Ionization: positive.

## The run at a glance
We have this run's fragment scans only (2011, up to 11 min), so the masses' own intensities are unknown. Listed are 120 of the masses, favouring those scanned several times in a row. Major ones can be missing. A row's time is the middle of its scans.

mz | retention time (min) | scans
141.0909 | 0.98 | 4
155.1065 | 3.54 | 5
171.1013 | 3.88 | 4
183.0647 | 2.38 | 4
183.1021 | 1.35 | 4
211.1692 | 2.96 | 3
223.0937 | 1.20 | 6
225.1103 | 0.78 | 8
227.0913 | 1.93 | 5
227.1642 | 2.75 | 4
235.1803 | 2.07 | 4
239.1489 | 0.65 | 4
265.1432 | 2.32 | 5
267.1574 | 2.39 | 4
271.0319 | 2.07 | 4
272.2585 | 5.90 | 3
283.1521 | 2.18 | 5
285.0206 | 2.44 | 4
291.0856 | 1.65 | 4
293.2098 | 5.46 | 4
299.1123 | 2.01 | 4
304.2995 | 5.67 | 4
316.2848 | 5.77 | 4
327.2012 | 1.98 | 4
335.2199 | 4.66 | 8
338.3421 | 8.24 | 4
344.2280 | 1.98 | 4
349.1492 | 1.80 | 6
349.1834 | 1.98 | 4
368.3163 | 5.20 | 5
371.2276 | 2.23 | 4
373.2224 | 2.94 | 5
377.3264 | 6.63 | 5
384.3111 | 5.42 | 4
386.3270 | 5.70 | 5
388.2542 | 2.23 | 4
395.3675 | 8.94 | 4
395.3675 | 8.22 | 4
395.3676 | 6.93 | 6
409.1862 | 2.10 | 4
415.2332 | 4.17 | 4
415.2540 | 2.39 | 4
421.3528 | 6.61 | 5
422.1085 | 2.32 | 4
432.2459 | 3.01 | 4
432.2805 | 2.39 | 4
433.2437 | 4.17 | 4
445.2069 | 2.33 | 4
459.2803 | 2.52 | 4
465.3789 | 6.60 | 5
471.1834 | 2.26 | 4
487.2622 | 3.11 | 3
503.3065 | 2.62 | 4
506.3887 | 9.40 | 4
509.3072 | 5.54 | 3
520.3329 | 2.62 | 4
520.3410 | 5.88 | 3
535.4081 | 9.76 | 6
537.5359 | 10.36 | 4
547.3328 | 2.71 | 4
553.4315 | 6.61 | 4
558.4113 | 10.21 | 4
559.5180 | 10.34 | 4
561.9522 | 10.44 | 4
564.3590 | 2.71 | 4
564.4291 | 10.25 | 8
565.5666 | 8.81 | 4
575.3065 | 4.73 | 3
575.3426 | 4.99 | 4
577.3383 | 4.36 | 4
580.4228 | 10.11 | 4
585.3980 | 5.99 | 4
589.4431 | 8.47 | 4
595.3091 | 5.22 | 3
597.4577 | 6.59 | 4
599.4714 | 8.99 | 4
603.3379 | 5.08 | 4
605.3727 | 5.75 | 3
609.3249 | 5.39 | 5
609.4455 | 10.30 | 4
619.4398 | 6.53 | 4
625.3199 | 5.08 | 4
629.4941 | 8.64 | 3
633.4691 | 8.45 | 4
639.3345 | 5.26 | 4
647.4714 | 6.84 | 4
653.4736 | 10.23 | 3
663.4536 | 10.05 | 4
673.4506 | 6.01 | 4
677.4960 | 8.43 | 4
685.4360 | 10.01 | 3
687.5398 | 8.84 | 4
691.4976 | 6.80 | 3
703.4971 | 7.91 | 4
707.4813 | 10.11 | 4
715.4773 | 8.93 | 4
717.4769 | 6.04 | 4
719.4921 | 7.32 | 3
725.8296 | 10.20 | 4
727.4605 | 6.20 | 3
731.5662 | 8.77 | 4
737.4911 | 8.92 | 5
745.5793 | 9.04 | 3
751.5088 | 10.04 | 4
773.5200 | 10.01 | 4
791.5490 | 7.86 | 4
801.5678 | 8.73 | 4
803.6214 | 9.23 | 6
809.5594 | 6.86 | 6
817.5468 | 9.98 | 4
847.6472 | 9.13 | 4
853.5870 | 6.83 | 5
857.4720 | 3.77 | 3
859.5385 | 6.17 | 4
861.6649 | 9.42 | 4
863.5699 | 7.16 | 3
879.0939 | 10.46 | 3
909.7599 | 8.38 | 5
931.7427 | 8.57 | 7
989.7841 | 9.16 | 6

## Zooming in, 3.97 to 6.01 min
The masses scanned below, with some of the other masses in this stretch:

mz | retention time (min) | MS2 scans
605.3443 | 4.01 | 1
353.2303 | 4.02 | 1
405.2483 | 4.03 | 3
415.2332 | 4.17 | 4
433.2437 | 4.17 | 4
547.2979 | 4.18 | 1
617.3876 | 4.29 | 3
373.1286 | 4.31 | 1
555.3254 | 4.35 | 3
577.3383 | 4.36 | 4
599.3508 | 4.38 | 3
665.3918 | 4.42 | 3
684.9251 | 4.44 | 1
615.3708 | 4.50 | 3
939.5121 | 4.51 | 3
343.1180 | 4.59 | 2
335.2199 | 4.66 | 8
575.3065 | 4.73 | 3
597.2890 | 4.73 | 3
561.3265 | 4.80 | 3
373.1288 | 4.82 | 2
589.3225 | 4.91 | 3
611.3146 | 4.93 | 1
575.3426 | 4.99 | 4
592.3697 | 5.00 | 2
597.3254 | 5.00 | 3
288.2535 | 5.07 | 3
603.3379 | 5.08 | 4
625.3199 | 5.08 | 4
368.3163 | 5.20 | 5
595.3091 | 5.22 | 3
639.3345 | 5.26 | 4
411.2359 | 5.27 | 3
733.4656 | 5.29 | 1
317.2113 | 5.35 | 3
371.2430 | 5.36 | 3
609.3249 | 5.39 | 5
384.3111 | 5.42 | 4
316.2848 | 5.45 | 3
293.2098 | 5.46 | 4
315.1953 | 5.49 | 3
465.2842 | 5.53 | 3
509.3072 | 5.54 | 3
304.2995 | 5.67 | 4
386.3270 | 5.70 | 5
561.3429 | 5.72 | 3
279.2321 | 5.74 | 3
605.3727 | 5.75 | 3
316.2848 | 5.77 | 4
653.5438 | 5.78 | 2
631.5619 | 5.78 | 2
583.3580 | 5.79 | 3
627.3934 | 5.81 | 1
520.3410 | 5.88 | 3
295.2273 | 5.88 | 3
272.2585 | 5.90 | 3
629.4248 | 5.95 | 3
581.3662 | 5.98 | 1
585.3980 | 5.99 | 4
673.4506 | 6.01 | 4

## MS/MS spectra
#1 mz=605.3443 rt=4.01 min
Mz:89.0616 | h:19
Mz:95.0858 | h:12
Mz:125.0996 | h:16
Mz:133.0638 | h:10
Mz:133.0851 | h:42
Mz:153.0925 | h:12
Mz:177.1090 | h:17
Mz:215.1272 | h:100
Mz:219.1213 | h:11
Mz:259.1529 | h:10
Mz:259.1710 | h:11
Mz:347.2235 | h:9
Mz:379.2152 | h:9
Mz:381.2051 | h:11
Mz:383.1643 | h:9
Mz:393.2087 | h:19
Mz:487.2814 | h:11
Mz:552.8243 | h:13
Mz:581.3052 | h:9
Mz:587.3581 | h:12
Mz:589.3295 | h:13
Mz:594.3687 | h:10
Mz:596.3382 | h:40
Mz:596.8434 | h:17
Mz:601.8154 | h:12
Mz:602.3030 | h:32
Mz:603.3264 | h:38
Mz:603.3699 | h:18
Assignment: Low-mass fragments fit 95.0858 C7H11+. No formula scored well. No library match.

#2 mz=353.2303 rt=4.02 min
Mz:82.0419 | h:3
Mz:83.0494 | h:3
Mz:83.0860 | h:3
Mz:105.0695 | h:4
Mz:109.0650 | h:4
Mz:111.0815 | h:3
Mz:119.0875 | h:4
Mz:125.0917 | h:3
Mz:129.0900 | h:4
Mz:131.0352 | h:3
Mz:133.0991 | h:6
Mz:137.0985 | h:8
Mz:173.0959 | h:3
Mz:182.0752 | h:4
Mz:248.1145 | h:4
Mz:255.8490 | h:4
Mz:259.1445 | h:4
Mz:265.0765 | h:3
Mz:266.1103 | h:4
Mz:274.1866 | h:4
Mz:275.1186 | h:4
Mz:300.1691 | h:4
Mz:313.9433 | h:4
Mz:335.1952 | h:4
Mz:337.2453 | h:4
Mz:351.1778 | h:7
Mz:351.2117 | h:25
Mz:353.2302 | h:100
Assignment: Ion formula probably C20H33O5+. This scan alone may not settle the call.

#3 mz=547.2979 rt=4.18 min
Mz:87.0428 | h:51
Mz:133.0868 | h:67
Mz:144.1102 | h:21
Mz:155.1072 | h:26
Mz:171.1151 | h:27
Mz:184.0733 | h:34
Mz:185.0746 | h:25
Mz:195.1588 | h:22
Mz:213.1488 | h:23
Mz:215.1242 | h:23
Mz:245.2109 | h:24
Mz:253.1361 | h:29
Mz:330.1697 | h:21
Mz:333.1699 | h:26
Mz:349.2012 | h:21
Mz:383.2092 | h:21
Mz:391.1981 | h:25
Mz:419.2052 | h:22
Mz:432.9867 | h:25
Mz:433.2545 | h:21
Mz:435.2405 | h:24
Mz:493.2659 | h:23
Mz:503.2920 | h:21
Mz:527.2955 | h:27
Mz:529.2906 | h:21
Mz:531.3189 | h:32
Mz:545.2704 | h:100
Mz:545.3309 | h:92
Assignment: Losses from the precursor: 3 H2O to 493.2659. Low-mass fragments fit 155.1072 C9H15O2+. No formula scored well. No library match.

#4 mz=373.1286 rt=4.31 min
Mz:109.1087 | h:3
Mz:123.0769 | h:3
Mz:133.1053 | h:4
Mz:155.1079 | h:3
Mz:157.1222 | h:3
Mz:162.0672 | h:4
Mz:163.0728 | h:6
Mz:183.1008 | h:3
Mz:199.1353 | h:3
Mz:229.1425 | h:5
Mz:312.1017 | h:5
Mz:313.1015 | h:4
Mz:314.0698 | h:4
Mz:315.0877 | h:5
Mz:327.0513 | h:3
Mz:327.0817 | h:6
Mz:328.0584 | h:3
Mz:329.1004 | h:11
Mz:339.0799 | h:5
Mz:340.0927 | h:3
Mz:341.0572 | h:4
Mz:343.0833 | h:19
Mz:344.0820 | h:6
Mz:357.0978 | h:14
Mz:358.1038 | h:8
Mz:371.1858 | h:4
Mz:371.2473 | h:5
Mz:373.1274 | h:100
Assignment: Likely formula C20H20O7 ([M+H]+, ion C20H21O7+).

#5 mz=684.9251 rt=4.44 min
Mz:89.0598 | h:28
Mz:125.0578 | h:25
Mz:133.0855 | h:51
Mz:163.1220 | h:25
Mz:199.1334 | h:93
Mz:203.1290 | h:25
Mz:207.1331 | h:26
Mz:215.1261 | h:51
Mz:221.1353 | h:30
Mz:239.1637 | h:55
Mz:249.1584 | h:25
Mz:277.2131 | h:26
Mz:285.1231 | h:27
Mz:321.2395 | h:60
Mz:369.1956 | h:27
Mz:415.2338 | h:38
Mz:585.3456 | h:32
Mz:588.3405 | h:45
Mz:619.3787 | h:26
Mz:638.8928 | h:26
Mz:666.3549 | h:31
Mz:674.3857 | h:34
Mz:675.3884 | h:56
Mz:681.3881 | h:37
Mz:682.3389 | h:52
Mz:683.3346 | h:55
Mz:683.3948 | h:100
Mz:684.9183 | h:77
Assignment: Low-mass fragments fit 163.1220 C10H15N2+, 89.0598 C4H9O2+. Possible markers: 89.0598 (polyethylene glycol unit). No formula scored well. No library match.

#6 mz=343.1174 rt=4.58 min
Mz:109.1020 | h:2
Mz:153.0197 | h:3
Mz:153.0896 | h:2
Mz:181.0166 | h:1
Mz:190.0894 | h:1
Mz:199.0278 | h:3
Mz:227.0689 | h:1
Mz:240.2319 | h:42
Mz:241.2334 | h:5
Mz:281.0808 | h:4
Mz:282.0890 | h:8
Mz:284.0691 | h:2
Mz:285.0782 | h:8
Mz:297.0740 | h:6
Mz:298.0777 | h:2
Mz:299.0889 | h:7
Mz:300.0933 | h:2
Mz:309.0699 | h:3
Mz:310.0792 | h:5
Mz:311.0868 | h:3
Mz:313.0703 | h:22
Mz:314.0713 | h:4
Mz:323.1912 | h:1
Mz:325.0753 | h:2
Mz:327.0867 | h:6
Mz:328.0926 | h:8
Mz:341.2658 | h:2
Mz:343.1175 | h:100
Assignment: Composition C19H19O6+; not identified further. This scan alone may not settle the call.

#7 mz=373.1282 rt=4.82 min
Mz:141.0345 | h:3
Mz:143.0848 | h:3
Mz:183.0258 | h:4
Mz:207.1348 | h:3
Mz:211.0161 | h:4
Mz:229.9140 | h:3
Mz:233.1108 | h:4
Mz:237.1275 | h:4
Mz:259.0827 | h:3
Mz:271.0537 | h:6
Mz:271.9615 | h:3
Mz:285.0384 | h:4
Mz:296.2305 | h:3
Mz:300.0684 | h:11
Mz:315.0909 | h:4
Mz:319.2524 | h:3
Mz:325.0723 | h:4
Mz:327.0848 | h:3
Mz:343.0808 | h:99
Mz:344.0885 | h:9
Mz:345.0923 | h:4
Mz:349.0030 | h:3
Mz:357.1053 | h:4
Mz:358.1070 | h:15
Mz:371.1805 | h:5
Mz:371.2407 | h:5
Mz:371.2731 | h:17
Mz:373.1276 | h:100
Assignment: Likely formula C20H20O7 ([M+H]+, ion C20H21O7+). Class: Flavonoids.
Possible structures for C20H20O7 [M+H]+ (probability): 26% Tangeritin, COc1ccc(-c2cc(=O)c3c(OC)c(OC)c(OC)c(OC)c3o2)cc1 | 7% Auranetin, COc1ccc(-c2oc3c(OC)c(OC)c(OC)cc3c(=O)c2OC)cc1 | 4% 3,4',5,6,8-Pentamethoxyflavone, COc1ccc(-c2oc3c(OC)cc(OC)c(OC)c3c(=O)c2OC)cc1 | 63% other
Assigned peaks: 343.0808 C18H15O7+ (loss of C2H6) | 373.1276 C20H21O7+ precursor

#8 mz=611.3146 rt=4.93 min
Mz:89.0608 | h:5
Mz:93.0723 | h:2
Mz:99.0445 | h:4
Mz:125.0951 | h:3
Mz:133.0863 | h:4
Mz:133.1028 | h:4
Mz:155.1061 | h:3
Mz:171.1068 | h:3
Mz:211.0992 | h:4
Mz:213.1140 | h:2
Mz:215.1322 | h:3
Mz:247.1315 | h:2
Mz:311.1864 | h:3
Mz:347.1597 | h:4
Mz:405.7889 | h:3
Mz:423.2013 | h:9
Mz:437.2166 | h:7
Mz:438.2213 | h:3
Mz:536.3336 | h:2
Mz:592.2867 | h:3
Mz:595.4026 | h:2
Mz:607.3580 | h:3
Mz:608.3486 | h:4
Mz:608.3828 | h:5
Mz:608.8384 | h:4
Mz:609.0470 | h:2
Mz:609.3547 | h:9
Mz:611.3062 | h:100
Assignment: Low-mass fragments fit 133.0863 C6H13O3+, 99.0445 C5H7O2+. Possible markers: 133.0863 (polyethylene glycol unit). No formula scored well. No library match.

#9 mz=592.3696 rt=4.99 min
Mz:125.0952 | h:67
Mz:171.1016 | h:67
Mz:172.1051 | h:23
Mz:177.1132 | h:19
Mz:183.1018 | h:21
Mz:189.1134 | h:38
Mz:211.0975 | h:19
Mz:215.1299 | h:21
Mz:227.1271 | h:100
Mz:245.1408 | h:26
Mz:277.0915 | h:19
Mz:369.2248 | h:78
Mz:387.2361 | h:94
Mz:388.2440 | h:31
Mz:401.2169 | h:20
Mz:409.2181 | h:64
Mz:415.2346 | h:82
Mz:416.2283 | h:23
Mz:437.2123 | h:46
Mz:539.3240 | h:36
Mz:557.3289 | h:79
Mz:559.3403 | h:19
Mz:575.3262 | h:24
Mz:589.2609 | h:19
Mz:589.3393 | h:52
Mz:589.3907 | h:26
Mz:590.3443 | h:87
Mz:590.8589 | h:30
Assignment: Composition C29H54NO11+; not identified further.
Assigned peaks: 125.0952 C8H13O+ | 171.1016 C9H15O3+ | 183.1018 C10H15O3+ | 189.1134 C12H15NO+• | 215.1299 C14H17NO+• | 227.1271 C12H19O4+ | 245.1408 C15H19NO2+• | 277.0915 C11H17O8+ | 369.2248 C20H33O6+ | 387.2361 C20H35O7+ | 401.2169 C20H33O8+ | 416.2283 C20H34NO8+ | 557.3289 C29H49O10+ (loss of H2O + NH3)

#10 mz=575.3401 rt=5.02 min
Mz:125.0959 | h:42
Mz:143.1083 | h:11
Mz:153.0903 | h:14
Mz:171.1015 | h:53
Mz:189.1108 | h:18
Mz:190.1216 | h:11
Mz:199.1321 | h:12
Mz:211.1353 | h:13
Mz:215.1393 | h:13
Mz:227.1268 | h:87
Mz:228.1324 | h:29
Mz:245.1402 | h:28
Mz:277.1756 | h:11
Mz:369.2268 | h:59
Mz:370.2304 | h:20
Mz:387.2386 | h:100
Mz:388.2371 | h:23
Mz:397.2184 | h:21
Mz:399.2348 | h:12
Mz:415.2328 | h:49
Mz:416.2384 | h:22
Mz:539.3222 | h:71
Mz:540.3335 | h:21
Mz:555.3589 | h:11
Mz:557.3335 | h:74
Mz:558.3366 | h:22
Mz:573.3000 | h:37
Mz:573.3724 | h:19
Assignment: Likely formula C29H50O11 ([M+H]+, ion C29H51O11+).
Assigned peaks: 125.0959 C8H13O+ | 153.0903 C9H13O2+ | 171.1015 C9H15O3+ | 189.1108 C9H17O4+ | 199.1321 C11H19O3+ | 227.1268 C12H19O4+ | 369.2268 C20H33O6+ | 387.2386 C20H35O7+ | 399.2348 C21H35O7+ | 415.2328 C21H35O8+ | 539.3222 C29H47O9+ (loss of 2 H2O) | 557.3335 C29H49O10+ (loss of H2O)

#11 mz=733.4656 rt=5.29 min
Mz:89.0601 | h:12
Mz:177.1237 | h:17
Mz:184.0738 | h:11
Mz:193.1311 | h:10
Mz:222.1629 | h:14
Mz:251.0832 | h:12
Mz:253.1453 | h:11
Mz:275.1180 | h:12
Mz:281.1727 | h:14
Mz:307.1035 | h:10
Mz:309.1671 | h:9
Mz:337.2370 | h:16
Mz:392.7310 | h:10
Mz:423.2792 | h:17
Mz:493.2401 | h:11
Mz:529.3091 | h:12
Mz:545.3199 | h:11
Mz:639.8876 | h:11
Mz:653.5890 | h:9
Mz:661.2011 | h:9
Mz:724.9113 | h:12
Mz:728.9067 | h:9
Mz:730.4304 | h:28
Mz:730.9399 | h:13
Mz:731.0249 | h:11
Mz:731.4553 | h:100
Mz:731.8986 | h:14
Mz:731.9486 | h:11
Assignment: Low-mass fragments fit 89.0601 C4H9O2+. No formula scored well. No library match.

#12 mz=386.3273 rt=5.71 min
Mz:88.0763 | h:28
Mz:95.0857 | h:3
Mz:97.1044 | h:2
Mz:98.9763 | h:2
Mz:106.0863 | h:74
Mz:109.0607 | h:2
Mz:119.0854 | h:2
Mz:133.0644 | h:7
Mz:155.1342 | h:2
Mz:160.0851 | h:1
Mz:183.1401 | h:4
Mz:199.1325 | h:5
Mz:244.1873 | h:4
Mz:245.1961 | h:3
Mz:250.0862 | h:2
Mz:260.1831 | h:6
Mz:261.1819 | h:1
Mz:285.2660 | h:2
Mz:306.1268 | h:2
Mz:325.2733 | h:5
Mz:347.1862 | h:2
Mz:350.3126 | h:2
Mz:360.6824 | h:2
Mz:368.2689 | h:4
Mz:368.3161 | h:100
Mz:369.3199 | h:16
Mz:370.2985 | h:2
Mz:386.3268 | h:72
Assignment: Composition C22H44NO4+; not identified further. Class: Fatty Acyls.
Assigned peaks: 88.0763 C4H10NO+ | 106.0863 C4H12NO2+ | 133.0644 C9H9O+ | 199.1325 C11H19O3+ | 325.2733 C20H37O3+ (loss of C2H7NO) | 368.3161 C22H42NO3+ (loss of H2O) | 386.3268 C22H44NO4+ precursor

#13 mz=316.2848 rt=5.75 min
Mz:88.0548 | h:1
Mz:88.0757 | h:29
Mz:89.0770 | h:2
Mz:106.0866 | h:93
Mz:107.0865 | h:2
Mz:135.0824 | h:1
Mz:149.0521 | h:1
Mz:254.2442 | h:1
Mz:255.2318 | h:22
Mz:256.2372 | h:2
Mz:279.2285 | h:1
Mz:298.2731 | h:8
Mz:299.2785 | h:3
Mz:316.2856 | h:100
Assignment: Composition C18H38NO3+; not identified further. Class: Fatty Acyls.
Assigned peaks: 88.0757 C4H10NO+ | 106.0866 C4H12NO2+ | 255.2318 C16H31O2+ (loss of C2H7NO) | 298.2731 C18H36NO2+ (loss of H2O) | 316.2856 C18H38NO3+ precursor

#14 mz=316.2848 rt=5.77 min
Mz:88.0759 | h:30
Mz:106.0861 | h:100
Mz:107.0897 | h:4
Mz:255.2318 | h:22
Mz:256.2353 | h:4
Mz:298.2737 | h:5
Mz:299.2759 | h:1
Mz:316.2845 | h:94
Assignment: Composition C18H38NO3+; not identified further.
Assigned peaks: 88.0759 C4H10NO+ | 106.0861 C4H12NO2+ | 255.2318 C16H31O2+ (loss of C2H7NO) | 298.2737 C18H36NO2+ (loss of H2O) | 316.2845 C18H38NO3+ precursor

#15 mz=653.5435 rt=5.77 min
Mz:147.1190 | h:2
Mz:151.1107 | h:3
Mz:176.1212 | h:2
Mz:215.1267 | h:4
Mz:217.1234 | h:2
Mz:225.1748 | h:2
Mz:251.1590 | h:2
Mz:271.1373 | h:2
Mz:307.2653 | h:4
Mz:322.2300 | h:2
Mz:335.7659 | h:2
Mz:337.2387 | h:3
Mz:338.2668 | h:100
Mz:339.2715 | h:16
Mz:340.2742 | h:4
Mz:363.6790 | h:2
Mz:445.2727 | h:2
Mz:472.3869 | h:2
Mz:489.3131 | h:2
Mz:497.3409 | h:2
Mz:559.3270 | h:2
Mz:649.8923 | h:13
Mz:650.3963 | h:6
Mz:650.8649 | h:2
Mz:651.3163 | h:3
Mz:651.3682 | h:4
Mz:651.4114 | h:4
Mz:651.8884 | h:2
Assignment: Composition C36H74N2NaO6+; not identified further. This ion alone may not settle the call.
Assigned peaks: 215.1267 C11H19O4+

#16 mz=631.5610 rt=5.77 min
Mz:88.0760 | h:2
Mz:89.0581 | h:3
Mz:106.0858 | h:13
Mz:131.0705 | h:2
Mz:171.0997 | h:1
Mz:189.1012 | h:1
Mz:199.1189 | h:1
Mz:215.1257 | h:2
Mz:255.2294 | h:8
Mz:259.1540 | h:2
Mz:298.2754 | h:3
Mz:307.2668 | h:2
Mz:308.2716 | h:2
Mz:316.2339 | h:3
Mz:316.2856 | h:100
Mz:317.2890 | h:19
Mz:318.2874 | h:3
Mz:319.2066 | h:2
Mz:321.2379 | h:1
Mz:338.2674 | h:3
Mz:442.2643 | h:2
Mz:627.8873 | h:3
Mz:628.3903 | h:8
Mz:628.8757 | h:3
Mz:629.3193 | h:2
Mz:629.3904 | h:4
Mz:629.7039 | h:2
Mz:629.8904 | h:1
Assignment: Composition C36H75N2O6+; not identified further.
Assigned peaks: 106.0858 C4H12NO2+ | 316.2856 C18H38NO3+

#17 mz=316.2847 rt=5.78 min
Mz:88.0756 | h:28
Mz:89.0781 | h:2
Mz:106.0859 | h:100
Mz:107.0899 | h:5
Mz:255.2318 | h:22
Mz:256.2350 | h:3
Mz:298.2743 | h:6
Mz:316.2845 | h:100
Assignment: Composition C18H38NO3+; not identified further.
Assigned peaks: 88.0756 C4H10NO+ | 106.0859 C4H12NO2+ | 255.2318 C16H31O2+ (loss of C2H7NO) | 298.2743 C18H36NO2+ (loss of H2O) | 316.2845 C18H38NO3+ precursor

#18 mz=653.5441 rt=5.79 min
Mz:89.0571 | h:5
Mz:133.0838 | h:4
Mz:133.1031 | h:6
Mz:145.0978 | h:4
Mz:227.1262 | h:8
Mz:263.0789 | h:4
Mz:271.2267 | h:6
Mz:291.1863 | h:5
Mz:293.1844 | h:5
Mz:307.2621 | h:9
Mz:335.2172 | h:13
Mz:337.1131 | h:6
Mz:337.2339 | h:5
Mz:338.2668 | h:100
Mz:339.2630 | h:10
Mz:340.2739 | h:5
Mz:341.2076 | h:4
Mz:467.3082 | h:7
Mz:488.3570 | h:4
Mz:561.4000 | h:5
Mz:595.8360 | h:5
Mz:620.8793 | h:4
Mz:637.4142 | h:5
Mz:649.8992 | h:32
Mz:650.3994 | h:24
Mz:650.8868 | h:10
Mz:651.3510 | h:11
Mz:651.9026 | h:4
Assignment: Composition C36H74N2NaO6+; not identified further. This ion alone may not settle the call.
Assigned peaks: 227.1262 C12H19O4+ | 271.2267 C16H31O3+ | 307.2621 C20H35O2+

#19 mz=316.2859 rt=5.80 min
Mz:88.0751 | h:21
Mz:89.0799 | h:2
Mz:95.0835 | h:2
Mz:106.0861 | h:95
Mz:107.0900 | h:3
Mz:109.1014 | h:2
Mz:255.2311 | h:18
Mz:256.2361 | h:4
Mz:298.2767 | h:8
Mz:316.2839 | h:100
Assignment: Composition C18H38NO3+; not identified further.
Assigned peaks: 88.0751 C4H10NO+ | 106.0861 C4H12NO2+ | 255.2311 C16H31O2+ (loss of C2H7NO) | 316.2839 C18H38NO3+ precursor

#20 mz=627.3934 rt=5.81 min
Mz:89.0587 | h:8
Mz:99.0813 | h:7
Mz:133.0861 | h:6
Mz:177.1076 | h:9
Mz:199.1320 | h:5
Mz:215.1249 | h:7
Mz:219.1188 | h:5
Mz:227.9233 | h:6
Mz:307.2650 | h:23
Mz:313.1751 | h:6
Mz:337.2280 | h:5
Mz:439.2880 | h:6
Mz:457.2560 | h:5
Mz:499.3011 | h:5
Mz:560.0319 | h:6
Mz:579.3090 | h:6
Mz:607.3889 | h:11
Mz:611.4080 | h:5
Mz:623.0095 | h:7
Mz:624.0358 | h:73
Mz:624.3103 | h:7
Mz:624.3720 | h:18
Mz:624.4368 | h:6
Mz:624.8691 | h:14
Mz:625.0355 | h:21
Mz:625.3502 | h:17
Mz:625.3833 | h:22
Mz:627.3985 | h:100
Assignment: Low-mass fragments fit 133.0861 C6H13O3+, 89.0587 C4H9O2+. No formula scored well. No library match.

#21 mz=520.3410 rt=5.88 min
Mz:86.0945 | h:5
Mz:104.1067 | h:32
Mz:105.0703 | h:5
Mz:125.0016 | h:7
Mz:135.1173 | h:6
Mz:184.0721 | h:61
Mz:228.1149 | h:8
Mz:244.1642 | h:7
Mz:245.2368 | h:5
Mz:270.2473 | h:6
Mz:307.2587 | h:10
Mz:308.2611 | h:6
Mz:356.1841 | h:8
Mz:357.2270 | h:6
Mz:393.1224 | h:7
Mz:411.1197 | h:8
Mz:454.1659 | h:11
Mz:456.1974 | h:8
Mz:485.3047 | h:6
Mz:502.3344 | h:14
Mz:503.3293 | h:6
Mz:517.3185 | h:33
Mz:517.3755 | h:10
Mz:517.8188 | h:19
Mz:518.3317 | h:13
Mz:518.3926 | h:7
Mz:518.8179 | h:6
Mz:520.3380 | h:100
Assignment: lysophosphatidylcholine; LPC 18:2; C26H50NO7P; [M+H]+. The chain is known only by its carbons and double bonds.
Assigned peaks: 104.1067 C5H14NO+ | 105.0703 C8H9+ | 135.1173 C10H15+ | 184.0721 C5H15NO4P+ | 356.1841 C14H31NO7P+ | 520.3380 C26H51NO7P+ precursor

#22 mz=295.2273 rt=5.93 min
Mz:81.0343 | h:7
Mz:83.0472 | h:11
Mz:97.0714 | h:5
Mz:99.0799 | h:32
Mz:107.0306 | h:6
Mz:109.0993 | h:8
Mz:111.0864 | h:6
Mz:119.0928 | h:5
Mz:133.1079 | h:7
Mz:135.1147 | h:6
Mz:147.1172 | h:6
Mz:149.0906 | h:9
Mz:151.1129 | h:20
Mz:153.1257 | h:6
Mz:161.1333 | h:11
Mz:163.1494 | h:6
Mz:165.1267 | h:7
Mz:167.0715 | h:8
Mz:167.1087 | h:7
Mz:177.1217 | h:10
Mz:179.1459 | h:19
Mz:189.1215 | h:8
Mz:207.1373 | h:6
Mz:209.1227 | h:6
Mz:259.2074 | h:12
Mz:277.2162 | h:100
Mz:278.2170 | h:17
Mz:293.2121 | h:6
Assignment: Composition C18H31O3+; not identified further.
Assigned peaks: 81.0343 C5H5O+ | 99.0799 C6H11O+ | 147.1172 C11H15+ | 165.1267 C11H17O+ | 207.1373 C13H19O2+ (loss of C5H12O) | 277.2162 C18H29O2+ (loss of H2O)

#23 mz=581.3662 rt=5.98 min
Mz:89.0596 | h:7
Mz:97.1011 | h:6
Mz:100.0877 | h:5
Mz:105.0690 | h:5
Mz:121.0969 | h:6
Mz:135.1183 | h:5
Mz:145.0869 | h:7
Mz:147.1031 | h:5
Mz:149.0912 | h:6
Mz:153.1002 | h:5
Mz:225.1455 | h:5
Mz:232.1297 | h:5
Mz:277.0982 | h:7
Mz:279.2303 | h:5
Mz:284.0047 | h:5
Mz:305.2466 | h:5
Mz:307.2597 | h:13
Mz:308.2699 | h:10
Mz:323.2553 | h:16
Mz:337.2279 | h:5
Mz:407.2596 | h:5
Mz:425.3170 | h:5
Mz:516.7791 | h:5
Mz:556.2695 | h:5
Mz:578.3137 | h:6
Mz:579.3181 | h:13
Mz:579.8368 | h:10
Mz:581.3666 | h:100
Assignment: Low-mass fragments fit 149.0912 C5H13N2O3+, 121.0969 C4H13N2O2+, 105.0690 C8H9+, 97.1011 C7H13+, 89.0596 C4H9O2+. Possible markers: 89.0596 (polyethylene glycol unit). No formula scored well. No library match.

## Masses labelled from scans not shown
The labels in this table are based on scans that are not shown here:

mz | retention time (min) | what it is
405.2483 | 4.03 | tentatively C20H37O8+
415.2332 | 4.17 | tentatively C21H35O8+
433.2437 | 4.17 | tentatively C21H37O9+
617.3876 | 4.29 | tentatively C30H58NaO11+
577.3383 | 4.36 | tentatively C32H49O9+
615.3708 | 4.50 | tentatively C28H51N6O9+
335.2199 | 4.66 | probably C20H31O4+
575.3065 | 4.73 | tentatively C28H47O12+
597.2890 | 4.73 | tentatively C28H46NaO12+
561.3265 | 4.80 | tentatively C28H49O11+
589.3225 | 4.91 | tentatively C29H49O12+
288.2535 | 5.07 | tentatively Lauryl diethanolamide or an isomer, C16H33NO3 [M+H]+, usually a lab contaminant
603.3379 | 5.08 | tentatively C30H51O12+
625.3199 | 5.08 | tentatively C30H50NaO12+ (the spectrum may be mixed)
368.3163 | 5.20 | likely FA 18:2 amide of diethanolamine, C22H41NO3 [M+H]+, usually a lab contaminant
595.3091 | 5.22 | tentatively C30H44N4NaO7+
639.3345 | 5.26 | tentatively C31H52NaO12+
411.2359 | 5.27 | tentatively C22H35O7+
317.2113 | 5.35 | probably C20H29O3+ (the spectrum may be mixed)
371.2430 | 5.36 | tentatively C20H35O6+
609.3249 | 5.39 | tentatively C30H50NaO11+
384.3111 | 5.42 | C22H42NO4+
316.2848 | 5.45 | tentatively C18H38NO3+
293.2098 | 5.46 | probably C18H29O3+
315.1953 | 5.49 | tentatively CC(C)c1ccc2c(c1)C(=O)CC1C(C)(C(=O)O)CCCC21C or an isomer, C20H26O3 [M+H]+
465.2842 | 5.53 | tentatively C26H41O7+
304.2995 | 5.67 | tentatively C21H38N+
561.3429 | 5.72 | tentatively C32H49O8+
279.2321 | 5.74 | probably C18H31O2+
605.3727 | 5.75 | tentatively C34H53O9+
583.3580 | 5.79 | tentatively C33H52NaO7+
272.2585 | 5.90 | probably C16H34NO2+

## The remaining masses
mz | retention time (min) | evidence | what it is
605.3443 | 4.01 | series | probably a PEG-type polymer or detergent, in a series with steps of C2H4O
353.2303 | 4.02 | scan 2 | tentatively C20H33O5+
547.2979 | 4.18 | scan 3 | no label
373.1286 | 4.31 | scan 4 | probably C20H20O7 [M+H]+
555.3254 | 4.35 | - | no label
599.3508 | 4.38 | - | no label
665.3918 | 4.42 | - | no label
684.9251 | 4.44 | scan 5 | no label
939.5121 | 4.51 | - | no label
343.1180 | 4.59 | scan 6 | probably C19H19O6+
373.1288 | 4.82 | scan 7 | probably C20H20O7 [M+H]+
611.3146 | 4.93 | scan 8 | no label
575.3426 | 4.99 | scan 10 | probably C29H50O11 [M+H]+
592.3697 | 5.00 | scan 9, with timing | probably [M+NH4]+ of the molecule that gives 575.3426 (C29H50O11)
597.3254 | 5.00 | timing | probably [M+Na]+ of the molecule that gives 575.3426 (C29H50O11)
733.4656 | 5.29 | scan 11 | no label
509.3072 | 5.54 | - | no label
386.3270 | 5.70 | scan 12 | C22H44NO4+
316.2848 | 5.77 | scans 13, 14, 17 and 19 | C18H38NO3+
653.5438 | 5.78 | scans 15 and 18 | probably C36H74N2NaO6+
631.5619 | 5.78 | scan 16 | C36H75N2O6+
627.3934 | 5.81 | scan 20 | no label
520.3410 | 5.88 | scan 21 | LPC 18:2, C26H50NO7P [M+H]+
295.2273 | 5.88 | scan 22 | C18H31O3+
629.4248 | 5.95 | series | probably a PEG-type polymer or detergent, in a series with steps of C2H4O
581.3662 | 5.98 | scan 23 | no label
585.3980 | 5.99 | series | probably a PEG-type polymer or detergent, in a series with steps of C2H4O
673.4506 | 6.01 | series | probably a PEG-type polymer or detergent, in a series with steps of C2H4O

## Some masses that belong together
- At 4.99 min, 3 masses probably come from one molecule, C29H50O11: 575.3426 [M+H]+, 597.3254 [M+Na]+ and 592.3697 [M+NH4]+.